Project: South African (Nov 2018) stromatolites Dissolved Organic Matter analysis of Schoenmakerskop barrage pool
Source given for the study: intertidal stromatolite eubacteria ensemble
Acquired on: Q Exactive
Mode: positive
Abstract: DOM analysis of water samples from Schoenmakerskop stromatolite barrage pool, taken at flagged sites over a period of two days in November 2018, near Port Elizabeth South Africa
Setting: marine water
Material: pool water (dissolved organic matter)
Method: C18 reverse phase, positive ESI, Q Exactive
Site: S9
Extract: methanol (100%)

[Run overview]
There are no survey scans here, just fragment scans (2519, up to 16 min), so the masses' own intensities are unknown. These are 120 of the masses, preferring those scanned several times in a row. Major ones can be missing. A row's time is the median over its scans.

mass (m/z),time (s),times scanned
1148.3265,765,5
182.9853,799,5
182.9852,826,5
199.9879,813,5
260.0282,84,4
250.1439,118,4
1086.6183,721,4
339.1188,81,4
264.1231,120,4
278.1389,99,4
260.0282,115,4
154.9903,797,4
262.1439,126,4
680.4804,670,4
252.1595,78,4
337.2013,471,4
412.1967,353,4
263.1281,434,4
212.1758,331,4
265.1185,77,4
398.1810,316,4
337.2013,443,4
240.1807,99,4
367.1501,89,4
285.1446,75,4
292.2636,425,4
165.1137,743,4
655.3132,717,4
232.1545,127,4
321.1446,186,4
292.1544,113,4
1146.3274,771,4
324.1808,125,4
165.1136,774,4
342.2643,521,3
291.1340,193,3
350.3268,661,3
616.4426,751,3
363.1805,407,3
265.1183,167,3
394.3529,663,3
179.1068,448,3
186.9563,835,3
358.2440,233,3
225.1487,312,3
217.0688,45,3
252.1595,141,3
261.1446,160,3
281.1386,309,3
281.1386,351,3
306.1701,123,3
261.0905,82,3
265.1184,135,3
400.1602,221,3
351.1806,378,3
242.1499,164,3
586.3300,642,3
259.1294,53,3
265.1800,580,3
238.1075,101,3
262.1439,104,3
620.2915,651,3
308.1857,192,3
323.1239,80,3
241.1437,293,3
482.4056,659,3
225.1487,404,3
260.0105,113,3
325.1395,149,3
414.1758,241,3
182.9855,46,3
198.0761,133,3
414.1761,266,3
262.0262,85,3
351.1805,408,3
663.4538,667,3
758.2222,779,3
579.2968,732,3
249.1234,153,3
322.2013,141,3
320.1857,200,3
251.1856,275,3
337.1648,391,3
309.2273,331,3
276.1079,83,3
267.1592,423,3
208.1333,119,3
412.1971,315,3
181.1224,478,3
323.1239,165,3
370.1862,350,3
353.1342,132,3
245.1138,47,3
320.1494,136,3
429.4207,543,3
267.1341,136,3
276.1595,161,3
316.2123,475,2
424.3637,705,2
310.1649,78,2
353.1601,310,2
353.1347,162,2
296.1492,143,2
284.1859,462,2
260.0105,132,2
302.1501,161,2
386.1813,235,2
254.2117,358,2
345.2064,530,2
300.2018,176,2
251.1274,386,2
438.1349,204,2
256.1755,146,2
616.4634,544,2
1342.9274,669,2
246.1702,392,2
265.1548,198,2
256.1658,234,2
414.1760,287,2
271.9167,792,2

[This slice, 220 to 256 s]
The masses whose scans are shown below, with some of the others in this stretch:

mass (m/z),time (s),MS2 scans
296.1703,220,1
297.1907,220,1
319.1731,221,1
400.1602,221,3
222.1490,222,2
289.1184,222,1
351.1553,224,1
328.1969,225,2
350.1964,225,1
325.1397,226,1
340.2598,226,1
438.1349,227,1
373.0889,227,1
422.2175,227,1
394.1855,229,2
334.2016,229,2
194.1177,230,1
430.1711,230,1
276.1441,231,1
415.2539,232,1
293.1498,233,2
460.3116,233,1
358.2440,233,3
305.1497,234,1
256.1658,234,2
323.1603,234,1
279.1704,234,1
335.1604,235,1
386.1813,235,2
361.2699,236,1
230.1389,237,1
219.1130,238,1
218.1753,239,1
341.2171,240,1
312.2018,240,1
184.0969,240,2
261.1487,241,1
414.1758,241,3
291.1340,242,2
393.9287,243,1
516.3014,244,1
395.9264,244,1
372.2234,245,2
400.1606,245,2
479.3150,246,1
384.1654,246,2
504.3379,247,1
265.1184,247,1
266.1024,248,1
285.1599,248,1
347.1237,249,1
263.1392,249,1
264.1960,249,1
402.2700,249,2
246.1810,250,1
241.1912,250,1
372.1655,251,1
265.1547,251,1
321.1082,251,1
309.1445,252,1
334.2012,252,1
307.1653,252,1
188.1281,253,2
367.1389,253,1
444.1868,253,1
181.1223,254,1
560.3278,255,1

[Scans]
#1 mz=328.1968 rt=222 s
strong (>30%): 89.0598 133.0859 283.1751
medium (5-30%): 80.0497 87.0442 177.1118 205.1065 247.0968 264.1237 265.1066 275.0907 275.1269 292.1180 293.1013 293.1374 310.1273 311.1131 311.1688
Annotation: [M+NH4]+ of C13H26O8; best candidate, uncertain: O=COCCOCCOCCOCCOCCOCCO. (p = 0.70).
Fragment ions:
  m/z 87.0442 C4H7O2+
  m/z 89.0598 C4H9O2+
  m/z 133.0859 C6H13O3+ (C7H17NO5 lost)
  m/z 177.1118 C8H17O4+ (C5H13NO4 lost)
  m/z 283.1751 C12H27O7+ (CH3NO lost)
Possible structures for C13H26O8 [M+NH4]+ (probability):
  70% O=COCCOCCOCCOCCOCCOCCO
  30% something else

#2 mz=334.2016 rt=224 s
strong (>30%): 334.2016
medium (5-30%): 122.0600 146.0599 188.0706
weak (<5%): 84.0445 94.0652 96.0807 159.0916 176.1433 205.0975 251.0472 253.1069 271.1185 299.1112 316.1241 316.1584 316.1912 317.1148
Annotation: Tentative formulas, best first: C19H28NO4+, score 0.93. The first would be C19H27NO4 as [M+H]+. Under C19H28NO4+: fragment formulas: 316.1912 C19H26NO3+, 188.0706 C11H10NO2+, 176.1433 C12H18N+, 146.0599 C9H8NO+, 122.0600 C7H8NO+, 96.0807 C6H10N+, 94.0652 C6H8N+, 84.0445 C4H6NO+. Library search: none.

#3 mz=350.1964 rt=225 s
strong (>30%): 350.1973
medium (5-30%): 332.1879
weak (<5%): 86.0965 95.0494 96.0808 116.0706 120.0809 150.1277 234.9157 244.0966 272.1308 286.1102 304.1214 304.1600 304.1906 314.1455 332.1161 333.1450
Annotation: Ion formula probably C19H28NO5+. A better scan would help confirm this.

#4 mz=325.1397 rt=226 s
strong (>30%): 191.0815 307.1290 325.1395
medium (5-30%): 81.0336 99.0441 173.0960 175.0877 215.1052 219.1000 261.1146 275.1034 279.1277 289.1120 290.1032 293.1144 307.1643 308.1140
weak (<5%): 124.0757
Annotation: [M+H]+ of C15H20N2O6; probably Quinoxalinedione + 2Methyl +, Cc1cc2[nH]c(=O)c(=O)n(CC(O)C(O)C(O)CO)c2cc1C or a near isomer. (p = 0.78).
Fragment ions:
  m/z 81.0336 C5H5O+
  m/z 99.0441 C5H7O2+
  m/z 124.0757 C7H10NO+
  m/z 173.0960 C12H13O+ (C3H8N2O5 lost)
  m/z 191.0815 C10H11N2O2+ (C5H10O4 lost)
  m/z 275.1034 C14H15N2O4+
  m/z 290.1032 C15H16NO5+ (H2O + NH3 lost)
  m/z 307.1290 C15H19N2O5+ (H2O lost)
  m/z 325.1395 C15H21N2O6+ precursor
Possible structures for C15H20N2O6 [M+H]+ (probability):
  27% Quinoxalinedione + 2Methyl +, Cc1cc2[nH]c(=O)c(=O)n(CC(O)C(O)C(O)CO)c2cc1C
  73% something else

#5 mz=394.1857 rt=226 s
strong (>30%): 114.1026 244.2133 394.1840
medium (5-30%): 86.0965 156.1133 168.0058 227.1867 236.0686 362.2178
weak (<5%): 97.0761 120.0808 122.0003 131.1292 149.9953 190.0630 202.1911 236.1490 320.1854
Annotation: Low-mass fragments fit 156.1133 C7H14N3O+, 114.1026 C5H12N3+, 86.0965 C5H12N+. No formula scored well. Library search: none.

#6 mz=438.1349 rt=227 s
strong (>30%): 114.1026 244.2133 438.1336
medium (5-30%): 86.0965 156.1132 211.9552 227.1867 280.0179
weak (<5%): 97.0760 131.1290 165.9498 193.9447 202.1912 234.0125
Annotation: Low-mass fragments fit 156.1132 C7H14N3O+, 114.1026 C5H12N3+, 86.0965 C5H12N+. No formula scored well. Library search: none.

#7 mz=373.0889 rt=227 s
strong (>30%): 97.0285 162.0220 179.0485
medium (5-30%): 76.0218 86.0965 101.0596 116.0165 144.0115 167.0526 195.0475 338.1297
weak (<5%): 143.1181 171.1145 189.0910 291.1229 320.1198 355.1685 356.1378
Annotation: Tentative formulas, best first: C15H21N2O5S2+, score 0.63. The first would be C15H20N2O5S2 as [M+H]+. Under C15H21N2O5S2+: assigned ions: 195.0475 C10H11O2S+, 167.0526 C9H11OS+, 162.0220 C5H8NO3S+, 144.0115 C5H6NO2S+, 116.0165 C4H6NOS+, 101.0596 C5H9O2+, 97.0285 C5H5O2+, 86.0965 C5H12N+, 76.0218 C2H6NS+. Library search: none.

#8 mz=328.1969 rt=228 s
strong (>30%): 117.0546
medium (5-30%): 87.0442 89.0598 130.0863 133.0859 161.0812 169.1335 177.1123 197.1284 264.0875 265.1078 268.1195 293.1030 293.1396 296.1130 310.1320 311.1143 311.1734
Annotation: Tentatively COC(=O)COCCOCCOCCOCCOCCO or a related isomer (C13H26O8, [M+NH4]+). (p = 0.52).
Fragment ions:
  m/z 87.0442 C4H7O2+
  m/z 89.0598 C4H9O2+
  m/z 117.0546 C5H9O3+
  m/z 133.0859 C6H13O3+ (C7H17NO5 lost)
  m/z 161.0812 C7H13O4+
  m/z 177.1123 C8H17O4+ (C5H13NO4 lost)
Possible structures for C13H26O8 [M+NH4]+ (probability):
  24% COC(=O)COCCOCCOCCOCCOCCO
  76% something else

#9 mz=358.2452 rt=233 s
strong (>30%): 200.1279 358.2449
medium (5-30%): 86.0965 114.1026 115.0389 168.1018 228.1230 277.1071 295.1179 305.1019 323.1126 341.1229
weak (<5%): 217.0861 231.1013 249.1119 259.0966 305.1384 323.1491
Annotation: Low-mass fragments fit 115.0389 C5H7O3+, 114.1026 C5H12N3+, 86.0965 C5H12N+. Tentative formulas, best first: C16H32N5O4+, score 0.21. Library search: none.

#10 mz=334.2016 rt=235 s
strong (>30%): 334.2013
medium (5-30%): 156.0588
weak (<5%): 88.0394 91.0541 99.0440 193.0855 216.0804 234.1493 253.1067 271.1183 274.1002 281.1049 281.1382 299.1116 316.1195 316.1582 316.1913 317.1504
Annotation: The ion is C19H28NO4+. A better scan would help confirm this.

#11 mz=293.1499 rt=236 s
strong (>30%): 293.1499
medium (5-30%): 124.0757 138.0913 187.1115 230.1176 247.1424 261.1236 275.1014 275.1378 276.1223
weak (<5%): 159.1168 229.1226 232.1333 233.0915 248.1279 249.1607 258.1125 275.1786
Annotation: Likely formula C15H20N2O4 ([M+H]+, ion C15H21N2O4+). (p = 0.74).
Fragment ions:
  m/z 124.0757 C7H10NO+ (C8H11NO3 lost)
  m/z 138.0913 C8H12NO+ (C7H9NO3 lost)
  m/z 159.1168 C12H15+ (C3H6N2O4 lost)
  m/z 187.1115 C13H15O+ (C2H6N2O3 lost)
  m/z 230.1176 C14H16NO2+ (CH5NO2 lost)
  m/z 232.1333 C14H18NO2+ (CH3NO2 lost)
  m/z 233.0915 C12H13N2O3+ (C3H8O lost)
  m/z 248.1279 C14H18NO3+ (CH3NO lost)
  m/z 249.1607 C14H21N2O2+ (CO2 lost)
  m/z 258.1125 C15H16NO3+ (H2O + NH3 lost)
  m/z 261.1236 C14H17N2O3+ (CH4O lost)
  m/z 276.1223 C15H18NO4+ (NH3 lost)
  m/z 293.1499 C15H21N2O4+ precursor
Possible structures for C15H20N2O4 [M+H]+ (probability):
  6% Bripiodionen, CC(C)C1OC(=C2C(=O)C(CC(N)=O)N=C2O)C=CC1C
  5% Epiderstatin, CC1CC(C)C(O)=NC1=CC(=O)CC1CC(=O)N=C(O)C1
  89% something else

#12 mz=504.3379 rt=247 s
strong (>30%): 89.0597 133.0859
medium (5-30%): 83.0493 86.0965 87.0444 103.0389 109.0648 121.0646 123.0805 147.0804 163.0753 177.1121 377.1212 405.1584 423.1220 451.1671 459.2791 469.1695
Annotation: Likely formula C22H46O11 ([M+NH4]+, ion C22H50NO11+). (p = 0.93).
Fragment ions:
  m/z 83.0493 C5H7O+
  m/z 87.0444 C4H7O2+
  m/z 89.0597 C4H9O2+
  m/z 103.0389 C4H7O3+
  m/z 109.0648 C7H9O+
  m/z 121.0646 C8H9O+
  m/z 123.0805 C8H11O+
  m/z 133.0859 C6H13O3+
  m/z 147.0804 C10H11O+
  m/z 163.0753 C10H11O2+
  m/z 177.1121 C8H17O4+
  m/z 459.2791 C20H43O11+ (C2H7N lost)

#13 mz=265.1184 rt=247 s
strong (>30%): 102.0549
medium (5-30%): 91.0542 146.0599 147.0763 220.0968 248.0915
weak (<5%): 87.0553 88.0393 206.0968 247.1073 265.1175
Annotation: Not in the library, but it fragments like a known compound (NC(CC(=O)NC(=O)Cc1ccccc1)C(=O)O) offset by +14.0157 = +CH2. That gives C13H16N2O4 ([M+H]+). The scaffold is a hypothesis.
Fragment ions:
  m/z 87.0553 C3H7N2O+ (C10H10O3 lost)
  m/z 88.0393 C3H6NO2+ (C10H11NO2 lost)
  m/z 91.0542 C7H7+ (C6H10N2O4 lost)
  m/z 102.0549 C4H8NO2+ (C9H9NO2 lost)
  m/z 146.0599 C9H8NO+ (C4H9NO3 lost)
  m/z 147.0763 C5H11N2O3+ (C8H6O lost)
  m/z 220.0968 C12H14NO3+ (CH3NO lost)
  m/z 248.0915 C13H14NO4+ (NH3 lost)
  m/z 265.1175 C13H17N2O4+ precursor

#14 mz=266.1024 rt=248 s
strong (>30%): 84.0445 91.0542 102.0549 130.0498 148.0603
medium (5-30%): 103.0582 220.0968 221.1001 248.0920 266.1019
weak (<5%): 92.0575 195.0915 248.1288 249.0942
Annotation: Putatively N-Phenylacetylglutamic acid (C13H15NO5, [M+H]+): C(=O)(Cc1ccccc1)NC(CCC(=O)O)C(=O)O.
Fragment ions:
  m/z 84.0445 C4H6NO+ (C9H10O4 lost)
  m/z 91.0542 C7H7+ benzyl/tropylium
  m/z 102.0549 C4H8NO2+ (C9H8O3 lost)
  m/z 130.0498 C5H8NO3+ (C8H8O2 lost)
  m/z 148.0603 C5H10NO4+ (piece *NC(CCC(=O)O)C(=O)O)
  m/z 220.0968 C12H14NO3+ (CH2O2 lost)
  m/z 266.1019 C13H16NO5+ precursor

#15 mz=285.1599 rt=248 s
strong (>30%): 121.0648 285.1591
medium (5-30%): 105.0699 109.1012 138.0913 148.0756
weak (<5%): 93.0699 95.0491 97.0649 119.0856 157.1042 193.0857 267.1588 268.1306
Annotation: Likely formula C17H20N2O2 ([M+H]+, ion C17H21N2O2+). (p = 0.86).
Fragment ions:
  m/z 105.0699 C8H9+ (C9H12N2O2 lost)
  m/z 109.1012 C8H13+ (C9H8N2O2 lost)
  m/z 121.0648 C8H9O+ (C9H12N2O lost)
  m/z 138.0913 C8H12NO+ (C9H9NO lost)
  m/z 148.0756 C9H10NO+ (C8H11NO lost)
  m/z 285.1591 C17H21N2O2+ precursor

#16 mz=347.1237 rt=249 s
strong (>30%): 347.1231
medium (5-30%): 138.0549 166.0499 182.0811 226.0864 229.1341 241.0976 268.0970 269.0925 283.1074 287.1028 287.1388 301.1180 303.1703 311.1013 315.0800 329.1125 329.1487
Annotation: Likely formula C17H18N2O6 ([M+H]+, ion C17H19N2O6+). (p = 0.83).
Fragment ions:
  m/z 138.0549 C7H8NO2+
  m/z 166.0499 C8H8NO3+ (C9H11NO3 lost)
  m/z 182.0811 C9H12NO3+ (C8H7NO3 lost)
  m/z 226.0864 C14H12NO2+ (C3H7NO4 lost)
  m/z 229.1341 C14H17N2O+ (C3H2O5 lost)
  m/z 241.0976 C14H13N2O2+ (C3H6O4 lost)
  m/z 268.0970 C16H14NO3+ (CH5NO3 lost)
  m/z 269.0925 C15H13N2O3+ (C2H6O3 lost)
  m/z 283.1074 C16H15N2O3+ (CH2O2 + H2O lost)
  m/z 287.1028 C15H15N2O4+ (C2H4O2 lost)
  m/z 301.1180 C16H17N2O4+ (CH2O2 lost)
  m/z 329.1125 C17H17N2O5+ (H2O lost)
  m/z 347.1231 C17H19N2O6+ precursor
Possible structures for C17H18N2O6 [M+H]+ (probability):
  17% O=Cc1cc(CCC(=O)O)c(Cc2[nH]c(C=O)cc2CCC(=O)O)[nH]1
  83% something else

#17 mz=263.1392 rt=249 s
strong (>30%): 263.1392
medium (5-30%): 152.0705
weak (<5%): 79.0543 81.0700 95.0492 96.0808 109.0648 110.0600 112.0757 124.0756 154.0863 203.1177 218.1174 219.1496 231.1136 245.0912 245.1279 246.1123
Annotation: Ion formula probably C14H19N2O3+. This ion alone may not settle the call. (p = 0.73).
Fragment ions:
  m/z 79.0543 C6H7+ (C8H12N2O3 lost)
  m/z 81.0700 C6H9+ (C8H10N2O3 lost)
  m/z 95.0492 C6H7O+ (C8H12N2O2 lost)
  m/z 96.0808 C6H10N+ (C8H9NO3 lost)
  m/z 109.0648 C7H9O+ (C7H10N2O2 lost)
  m/z 110.0600 C6H8NO+ (C8H11NO2 lost)
  m/z 112.0757 C6H10NO+ (C8H9NO2 lost)
  m/z 124.0756 C7H10NO+ (C7H9NO2 lost)
  m/z 152.0705 C8H10NO2+ (C6H9NO lost)
  m/z 154.0863 C8H12NO2+ (C6H7NO lost)
  m/z 203.1177 C12H15N2O+ (C2H4O2 lost)
  m/z 218.1174 C13H16NO2+ (CH3NO lost)
  m/z 219.1496 C13H19N2O+ (CO2 lost)
  m/z 231.1136 C13H15N2O2+ (CH4O lost)
  m/z 245.1279 C14H17N2O2+ (H2O lost)
  m/z 246.1123 C14H16NO3+ (NH3 lost)
  m/z 263.1392 C14H19N2O3+ precursor

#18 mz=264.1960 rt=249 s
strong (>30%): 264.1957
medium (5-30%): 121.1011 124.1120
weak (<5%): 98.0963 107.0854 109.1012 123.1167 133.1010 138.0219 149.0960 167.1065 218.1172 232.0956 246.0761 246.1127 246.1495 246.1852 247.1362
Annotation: The ion is C16H26NO2+. (p = 1.00).
Fragment ions:
  m/z 98.0963 C6H12N+ (C10H14O2 lost)
  m/z 107.0854 C8H11+ (C8H15NO2 lost)
  m/z 109.1012 C8H13+ (C8H13NO2 lost)
  m/z 121.1011 C9H13+ (C7H13NO2 lost)
  m/z 123.1167 C9H15+ (C7H11NO2 lost)
  m/z 124.1120 C8H14N+ (C8H12O2 lost)
  m/z 133.1010 C10H13+ (C6H13NO2 lost)
  m/z 149.0960 C10H13O+ (C6H13NO lost)
  m/z 167.1065 C10H15O2+ (C6H11N lost)
  m/z 246.1852 C16H24NO+ (H2O lost)
  m/z 264.1957 C16H26NO2+ precursor

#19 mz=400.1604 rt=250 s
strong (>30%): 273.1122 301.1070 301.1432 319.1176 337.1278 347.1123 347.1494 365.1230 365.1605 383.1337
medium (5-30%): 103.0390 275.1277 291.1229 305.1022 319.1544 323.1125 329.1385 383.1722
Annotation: Likely formula C18H22O9 ([M+NH4]+, ion C18H26NO9+). (p = 0.98).
Fragment ions:
  m/z 103.0390 C4H7O3+
  m/z 273.1122 C16H17O4+
  m/z 275.1277 C16H19O4+ (C2H7NO5 lost)
  m/z 291.1229 C16H19O5+ (C2H7NO4 lost)
  m/z 301.1070 C17H17O5+
  m/z 305.1022 C16H17O6+
  m/z 319.1176 C17H19O6+
  m/z 323.1125 C16H19O7+ (C2H7NO2 lost)
  m/z 337.1278 C17H21O7+ (CH5NO2 lost)
  m/z 347.1123 C18H19O7+ (2 H2O + NH3 lost)
  m/z 365.1230 C18H21O8+ (H2O + NH3 lost)
  m/z 383.1337 C18H23O9+ (NH3 lost)

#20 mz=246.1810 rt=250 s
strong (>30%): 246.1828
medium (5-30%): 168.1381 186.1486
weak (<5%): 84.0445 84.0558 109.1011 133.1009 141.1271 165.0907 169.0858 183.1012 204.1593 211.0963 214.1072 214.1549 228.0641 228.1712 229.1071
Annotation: Losses from the precursor: H2O to 228.1712, CH4O to 214.1549. Tentative formulas, best first: C11H24N3O3+, score 0.58. The first would be C11H23N3O3 as [M+H]+. Under C11H24N3O3+: assigned product ions: 228.1712 C11H22N3O2+, 214.1549 C10H20N3O2+, 204.1593 C10H22NO3+, 186.1486 C10H20NO2+, 168.1381 C10H18NO+, 141.1271 C9H17O+, 133.1009 C10H13+, 109.1011 C8H13+, 84.0558 C3H6N3+, 84.0445 C4H6NO+. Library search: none.

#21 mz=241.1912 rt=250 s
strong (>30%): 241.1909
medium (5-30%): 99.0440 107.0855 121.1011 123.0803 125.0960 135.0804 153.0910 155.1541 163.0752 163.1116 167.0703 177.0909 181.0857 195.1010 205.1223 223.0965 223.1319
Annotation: Ion formula probably C13H25N2O2+. The call may need more than this one scan. (p = 0.77).
Fragment ions:
  m/z 99.0440 C5H7O2+ (C8H18N2 lost)
  m/z 107.0855 C8H11+ (C5H14N2O2 lost)
  m/z 121.1011 C9H13+ (C4H12N2O2 lost)
  m/z 123.0803 C8H11O+ (C5H14N2O lost)
  m/z 125.0960 C8H13O+ (C5H12N2O lost)
  m/z 153.0910 C9H13O2+ (C4H12N2 lost)
  m/z 155.1541 C9H19N2+ (C4H6O2 lost)
  m/z 163.1116 C11H15O+
  m/z 241.1909 C13H25N2O2+ precursor

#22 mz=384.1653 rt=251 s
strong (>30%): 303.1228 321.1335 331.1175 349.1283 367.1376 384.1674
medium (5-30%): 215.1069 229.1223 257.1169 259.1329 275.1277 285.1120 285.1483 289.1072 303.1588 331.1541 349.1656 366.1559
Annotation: The ion is C18H26NO8+. (p = 1.00).
Fragment ions:
  m/z 215.1069 C14H15O2+ (C4H11NO6 lost)
  m/z 229.1223 C15H17O2+ (C3H9NO6 lost)
  m/z 257.1169 C16H17O3+
  m/z 259.1329 C16H19O3+ (C2H7NO5 lost)
  m/z 275.1277 C16H19O4+ (C2H7NO4 lost)
  m/z 285.1120 C17H17O4+
  m/z 289.1072 C16H17O5+
  m/z 303.1228 C17H19O5+
  m/z 321.1335 C17H21O6+ (CH5NO2 lost)
  m/z 331.1175 C18H19O6+ (2 H2O + NH3 lost)
  m/z 349.1283 C18H21O7+ (H2O + NH3 lost)
  m/z 366.1559 C18H24NO7+ (H2O lost)
  m/z 367.1376 C18H23O8+ (NH3 lost)
  m/z 384.1674 C18H26NO8+ precursor

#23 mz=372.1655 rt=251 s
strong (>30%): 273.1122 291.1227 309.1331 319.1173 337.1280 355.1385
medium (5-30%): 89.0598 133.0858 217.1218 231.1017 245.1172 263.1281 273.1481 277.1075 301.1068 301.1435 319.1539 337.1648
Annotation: Likely formula C17H22O8 ([M+NH4]+, ion C17H26NO8+). (p = 0.98).
Fragment ions:
  m/z 89.0598 C4H9O2+
  m/z 133.0858 C6H13O3+
  m/z 217.1218 C14H17O2+ (C3H9NO6 lost)
  m/z 231.1017 C14H15O3+
  m/z 245.1172 C15H17O3+
  m/z 263.1281 C15H19O4+ (C2H7NO4 lost)
  m/z 273.1122 C16H17O4+
  m/z 277.1075 C15H17O5+
  m/z 291.1227 C16H19O5+
  m/z 301.1068 C17H17O5+
  m/z 309.1331 C16H21O6+ (CH5NO2 lost)
  m/z 319.1173 C17H19O6+ (2 H2O + NH3 lost)
  m/z 337.1280 C17H21O7+ (H2O + NH3 lost)
  m/z 355.1385 C17H23O8+ (NH3 lost)

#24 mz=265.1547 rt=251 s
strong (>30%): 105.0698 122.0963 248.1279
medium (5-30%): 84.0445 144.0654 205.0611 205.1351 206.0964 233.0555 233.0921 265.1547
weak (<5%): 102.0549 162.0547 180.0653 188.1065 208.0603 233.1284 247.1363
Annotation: The ion is C14H21N2O3+. (p = 1.00).
Fragment ions:
  m/z 84.0445 C4H6NO+ (C10H15NO2 lost)
  m/z 105.0698 C8H9+ (C6H12N2O3 lost)
  m/z 122.0963 C8H12N+ (C6H9NO3 lost)
  m/z 144.0654 C6H10NO3+ (C8H11N lost)
  m/z 180.0653 C9H10NO3+ (C5H11N lost)
  m/z 233.1284 C13H17N2O2+ (CH4O lost)
  m/z 248.1279 C14H18NO3+ (NH3 lost)
  m/z 265.1547 C14H21N2O3+ precursor

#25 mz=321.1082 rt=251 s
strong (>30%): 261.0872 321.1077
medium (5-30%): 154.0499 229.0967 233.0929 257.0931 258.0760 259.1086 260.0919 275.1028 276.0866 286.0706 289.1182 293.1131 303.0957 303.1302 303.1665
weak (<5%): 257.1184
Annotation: The ion is C15H17N2O6+. (p = 0.98).
Fragment ions:
  m/z 154.0499 C7H8NO3+ (C8H9NO3 lost)
  m/z 229.0967 C13H13N2O2+ (C2H4O4 lost)
  m/z 233.0929 C12H13N2O3+ (C3H4O3 lost)
  m/z 258.0760 C14H12NO4+ (CH5NO2 lost)
  m/z 259.1086 C14H15N2O3+ (CH2O3 lost)
  m/z 260.0919 C14H14NO4+ (CH3NO2 lost)
  m/z 261.0872 C13H13N2O4+ (C2H4O2 lost)
  m/z 275.1028 C14H15N2O4+ (CH2O2 lost)
  m/z 276.0866 C14H14NO5+ (CH3NO lost)
  m/z 286.0706 C15H12NO5+ (H2O + NH3 lost)
  m/z 293.1131 C14H17N2O5+ (CO lost)
  m/z 321.1077 C15H17N2O6+ precursor

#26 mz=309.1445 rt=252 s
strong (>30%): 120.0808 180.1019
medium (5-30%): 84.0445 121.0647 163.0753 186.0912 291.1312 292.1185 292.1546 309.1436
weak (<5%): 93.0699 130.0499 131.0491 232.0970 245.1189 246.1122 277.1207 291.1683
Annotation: Likely formula C15H20N2O5 ([M+H]+, ion C15H21N2O5+). (p = 0.97). Likely class: Carboxylic acids and derivatives.
Fragment ions:
  m/z 84.0445 C4H6NO+
  m/z 93.0699 C7H9+
  m/z 120.0808 C8H10N+ (C7H11NO5 lost)
  m/z 121.0647 C8H9O+ (C7H12N2O4 lost)
  m/z 130.0499 C5H8NO3+ (C10H13NO2 lost)
  m/z 163.0753 C10H11O2+ (C5H10N2O3 lost)
  m/z 180.1019 C10H14NO2+ (C5H7NO3 lost)
  m/z 186.0912 C12H12NO+ (C3H9NO4 lost)
  m/z 232.0970 C13H14NO3+ (C2H7NO2 lost)
  m/z 292.1185 C15H18NO5+ (NH3 lost)
  m/z 309.1436 C15H21N2O5+ precursor
Possible structures for C15H20N2O5 [M+H]+ (probability):
  23% COC(=O)C(Cc1ccccc1)NC(=O)CCC(N)C(=O)O (in silico)
  77% something else

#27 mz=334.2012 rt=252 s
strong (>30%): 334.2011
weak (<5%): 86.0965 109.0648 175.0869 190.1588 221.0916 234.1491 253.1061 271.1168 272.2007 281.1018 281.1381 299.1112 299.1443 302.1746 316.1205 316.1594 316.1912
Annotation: Ion formula probably C19H28NO4+. (p = 0.85).
Fragment ions:
  m/z 86.0965 C5H12N+
  m/z 109.0648 C7H9O+
  m/z 190.1588 C13H20N+ (C6H8O4 lost)
  m/z 234.1491 C14H20NO2+ (C5H8O2 lost)
  m/z 272.2007 C18H26NO+ (CH2O3 lost)
  m/z 302.1746 C18H24NO3+ (CH4O lost)
  m/z 316.1912 C19H26NO3+ (H2O lost)
  m/z 334.2011 C19H28NO4+ precursor

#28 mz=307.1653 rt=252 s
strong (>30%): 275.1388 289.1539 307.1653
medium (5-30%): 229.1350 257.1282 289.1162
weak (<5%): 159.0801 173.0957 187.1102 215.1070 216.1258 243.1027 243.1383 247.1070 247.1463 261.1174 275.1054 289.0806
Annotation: Likely formula C16H22N2O4 ([M+H]+, ion C16H23N2O4+). (p = 0.72).
Fragment ions:
  m/z 257.1282 C15H17N2O2+
  m/z 275.1388 C15H19N2O3+ (CH4O lost)
  m/z 289.1539 C16H21N2O3+ (H2O lost)
  m/z 307.1653 C16H23N2O4+ precursor

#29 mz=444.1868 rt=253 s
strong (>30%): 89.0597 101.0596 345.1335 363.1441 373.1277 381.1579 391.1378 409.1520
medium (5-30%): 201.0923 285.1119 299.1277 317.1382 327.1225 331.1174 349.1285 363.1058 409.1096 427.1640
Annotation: Likely formula C20H26O10 ([M+NH4]+, ion C20H30NO10+). (p = 0.98).
Fragment ions:
  m/z 89.0597 C4H9O2+
  m/z 101.0596 C5H9O2+
  m/z 285.1119 C17H17O4+
  m/z 299.1277 C18H19O4+
  m/z 317.1382 C18H21O5+
  m/z 327.1225 C19H19O5+
  m/z 331.1174 C18H19O6+
  m/z 345.1335 C19H21O6+
  m/z 349.1285 C18H21O7+
  m/z 363.1441 C19H23O7+
  m/z 373.1277 C20H21O7+
  m/z 391.1378 C20H23O8+ (2 H2O + NH3 lost)

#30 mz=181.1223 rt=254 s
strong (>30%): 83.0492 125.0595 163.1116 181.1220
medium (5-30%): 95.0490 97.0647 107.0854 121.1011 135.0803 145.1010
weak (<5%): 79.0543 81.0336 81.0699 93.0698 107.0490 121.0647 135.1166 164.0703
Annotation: The ion is C11H17O2+. (p = 1.00).
Fragment ions:
  m/z 79.0543 C6H7+ (C5H10O2 lost)
  m/z 83.0492 C5H7O+ (C6H10O lost)
  m/z 93.0698 C7H9+ (C4H8O2 lost)
  m/z 95.0490 C6H7O+ (C5H10O lost)
  m/z 97.0647 C6H9O+ (C5H8O lost)
  m/z 107.0854 C8H11+ (C3H6O2 lost)
  m/z 121.1011 C9H13+ (C2H4O2 lost)
  m/z 125.0595 C7H9O2+ (C4H8 lost)
  m/z 135.0803 C9H11O+ (C2H6O lost)
  m/z 145.1010 C11H13+ (2 H2O lost)
  m/z 163.1116 C11H15O+ (H2O lost)
  m/z 181.1220 C11H17O2+ precursor

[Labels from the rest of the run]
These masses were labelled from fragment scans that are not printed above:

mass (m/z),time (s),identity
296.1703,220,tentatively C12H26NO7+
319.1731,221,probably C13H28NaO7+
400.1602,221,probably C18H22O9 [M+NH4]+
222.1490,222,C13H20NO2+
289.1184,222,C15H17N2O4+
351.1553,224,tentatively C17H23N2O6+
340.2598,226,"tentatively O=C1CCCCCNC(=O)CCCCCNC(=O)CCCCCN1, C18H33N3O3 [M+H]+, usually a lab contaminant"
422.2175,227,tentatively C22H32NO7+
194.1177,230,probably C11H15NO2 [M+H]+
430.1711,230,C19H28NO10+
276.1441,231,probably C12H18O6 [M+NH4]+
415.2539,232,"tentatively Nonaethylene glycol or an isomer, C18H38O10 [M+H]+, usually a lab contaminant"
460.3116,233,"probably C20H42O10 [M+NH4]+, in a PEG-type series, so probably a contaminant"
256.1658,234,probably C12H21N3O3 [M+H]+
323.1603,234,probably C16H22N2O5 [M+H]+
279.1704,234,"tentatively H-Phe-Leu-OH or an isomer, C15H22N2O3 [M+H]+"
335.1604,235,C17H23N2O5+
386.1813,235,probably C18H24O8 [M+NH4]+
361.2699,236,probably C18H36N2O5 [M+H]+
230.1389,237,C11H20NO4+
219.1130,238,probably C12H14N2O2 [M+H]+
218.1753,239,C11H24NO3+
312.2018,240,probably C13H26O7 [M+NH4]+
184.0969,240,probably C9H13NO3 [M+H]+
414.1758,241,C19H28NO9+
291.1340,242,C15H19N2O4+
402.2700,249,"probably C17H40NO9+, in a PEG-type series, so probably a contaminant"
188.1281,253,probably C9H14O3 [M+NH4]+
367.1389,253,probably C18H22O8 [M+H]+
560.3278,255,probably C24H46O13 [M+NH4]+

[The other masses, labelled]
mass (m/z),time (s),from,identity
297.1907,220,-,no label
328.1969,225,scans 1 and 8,"tentatively O=COCCOCCOCCOCCOCCOCCO, C13H26O8 [M+NH4]+, usually a lab contaminant"
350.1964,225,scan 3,tentatively C19H28NO5+
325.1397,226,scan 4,"likely Quinoxalinedione + 2Methyl + or an isomer, C15H20N2O6 [M+H]+"
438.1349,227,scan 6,no label
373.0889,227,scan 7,no label
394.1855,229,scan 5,no label
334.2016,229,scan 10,probably C19H28NO4+
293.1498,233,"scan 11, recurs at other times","probably C15H20N2O4 [M+H]+ (perhaps background, or a peak's tail)"
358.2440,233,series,"probably a PEG-type polymer or detergent, in a series 44.026 Da apart in neutral mass"
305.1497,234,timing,probably [M+H-H2O]+ of the molecule that gives 323.1603 (C16H22N2O5)
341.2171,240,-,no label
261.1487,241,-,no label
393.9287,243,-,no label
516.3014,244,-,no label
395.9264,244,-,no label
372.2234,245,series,"probably a PEG-type polymer or detergent, in a series 44.026 Da apart in neutral mass"
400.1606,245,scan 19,probably C18H22O9 [M+NH4]+
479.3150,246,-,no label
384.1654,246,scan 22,C18H26NO8+
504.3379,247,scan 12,"probably C22H46O11 [M+NH4]+, in a PEG-type series, so probably a contaminant"
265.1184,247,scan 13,probably C13H16N2O4 [M+H]+
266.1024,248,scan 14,"putatively N-Phenylacetylglutamic acid, C13H15NO5 [M+H]+"
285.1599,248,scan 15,probably C17H20N2O2 [M+H]+
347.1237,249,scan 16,probably C17H18N2O6 [M+H]+
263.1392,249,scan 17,tentatively C14H19N2O3+
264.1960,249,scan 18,C16H26NO2+
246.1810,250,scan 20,no label
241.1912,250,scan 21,tentatively C13H25N2O2+
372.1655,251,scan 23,probably C17H22O8 [M+NH4]+
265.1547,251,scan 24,C14H21N2O3+
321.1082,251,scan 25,C15H17N2O6+
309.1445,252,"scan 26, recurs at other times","probably C15H20N2O5 [M+H]+ (perhaps background, or a peak's tail)"
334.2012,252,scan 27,tentatively C19H28NO4+
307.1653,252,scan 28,probably C16H22N2O4 [M+H]+
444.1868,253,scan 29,probably C20H26O10 [M+NH4]+
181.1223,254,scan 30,C11H17O2+

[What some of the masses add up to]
- At 234 s, 2 masses probably come from one molecule, C16H22N2O5: 323.1603 [M+H]+ and 305.1497 [M+H-H2O]+.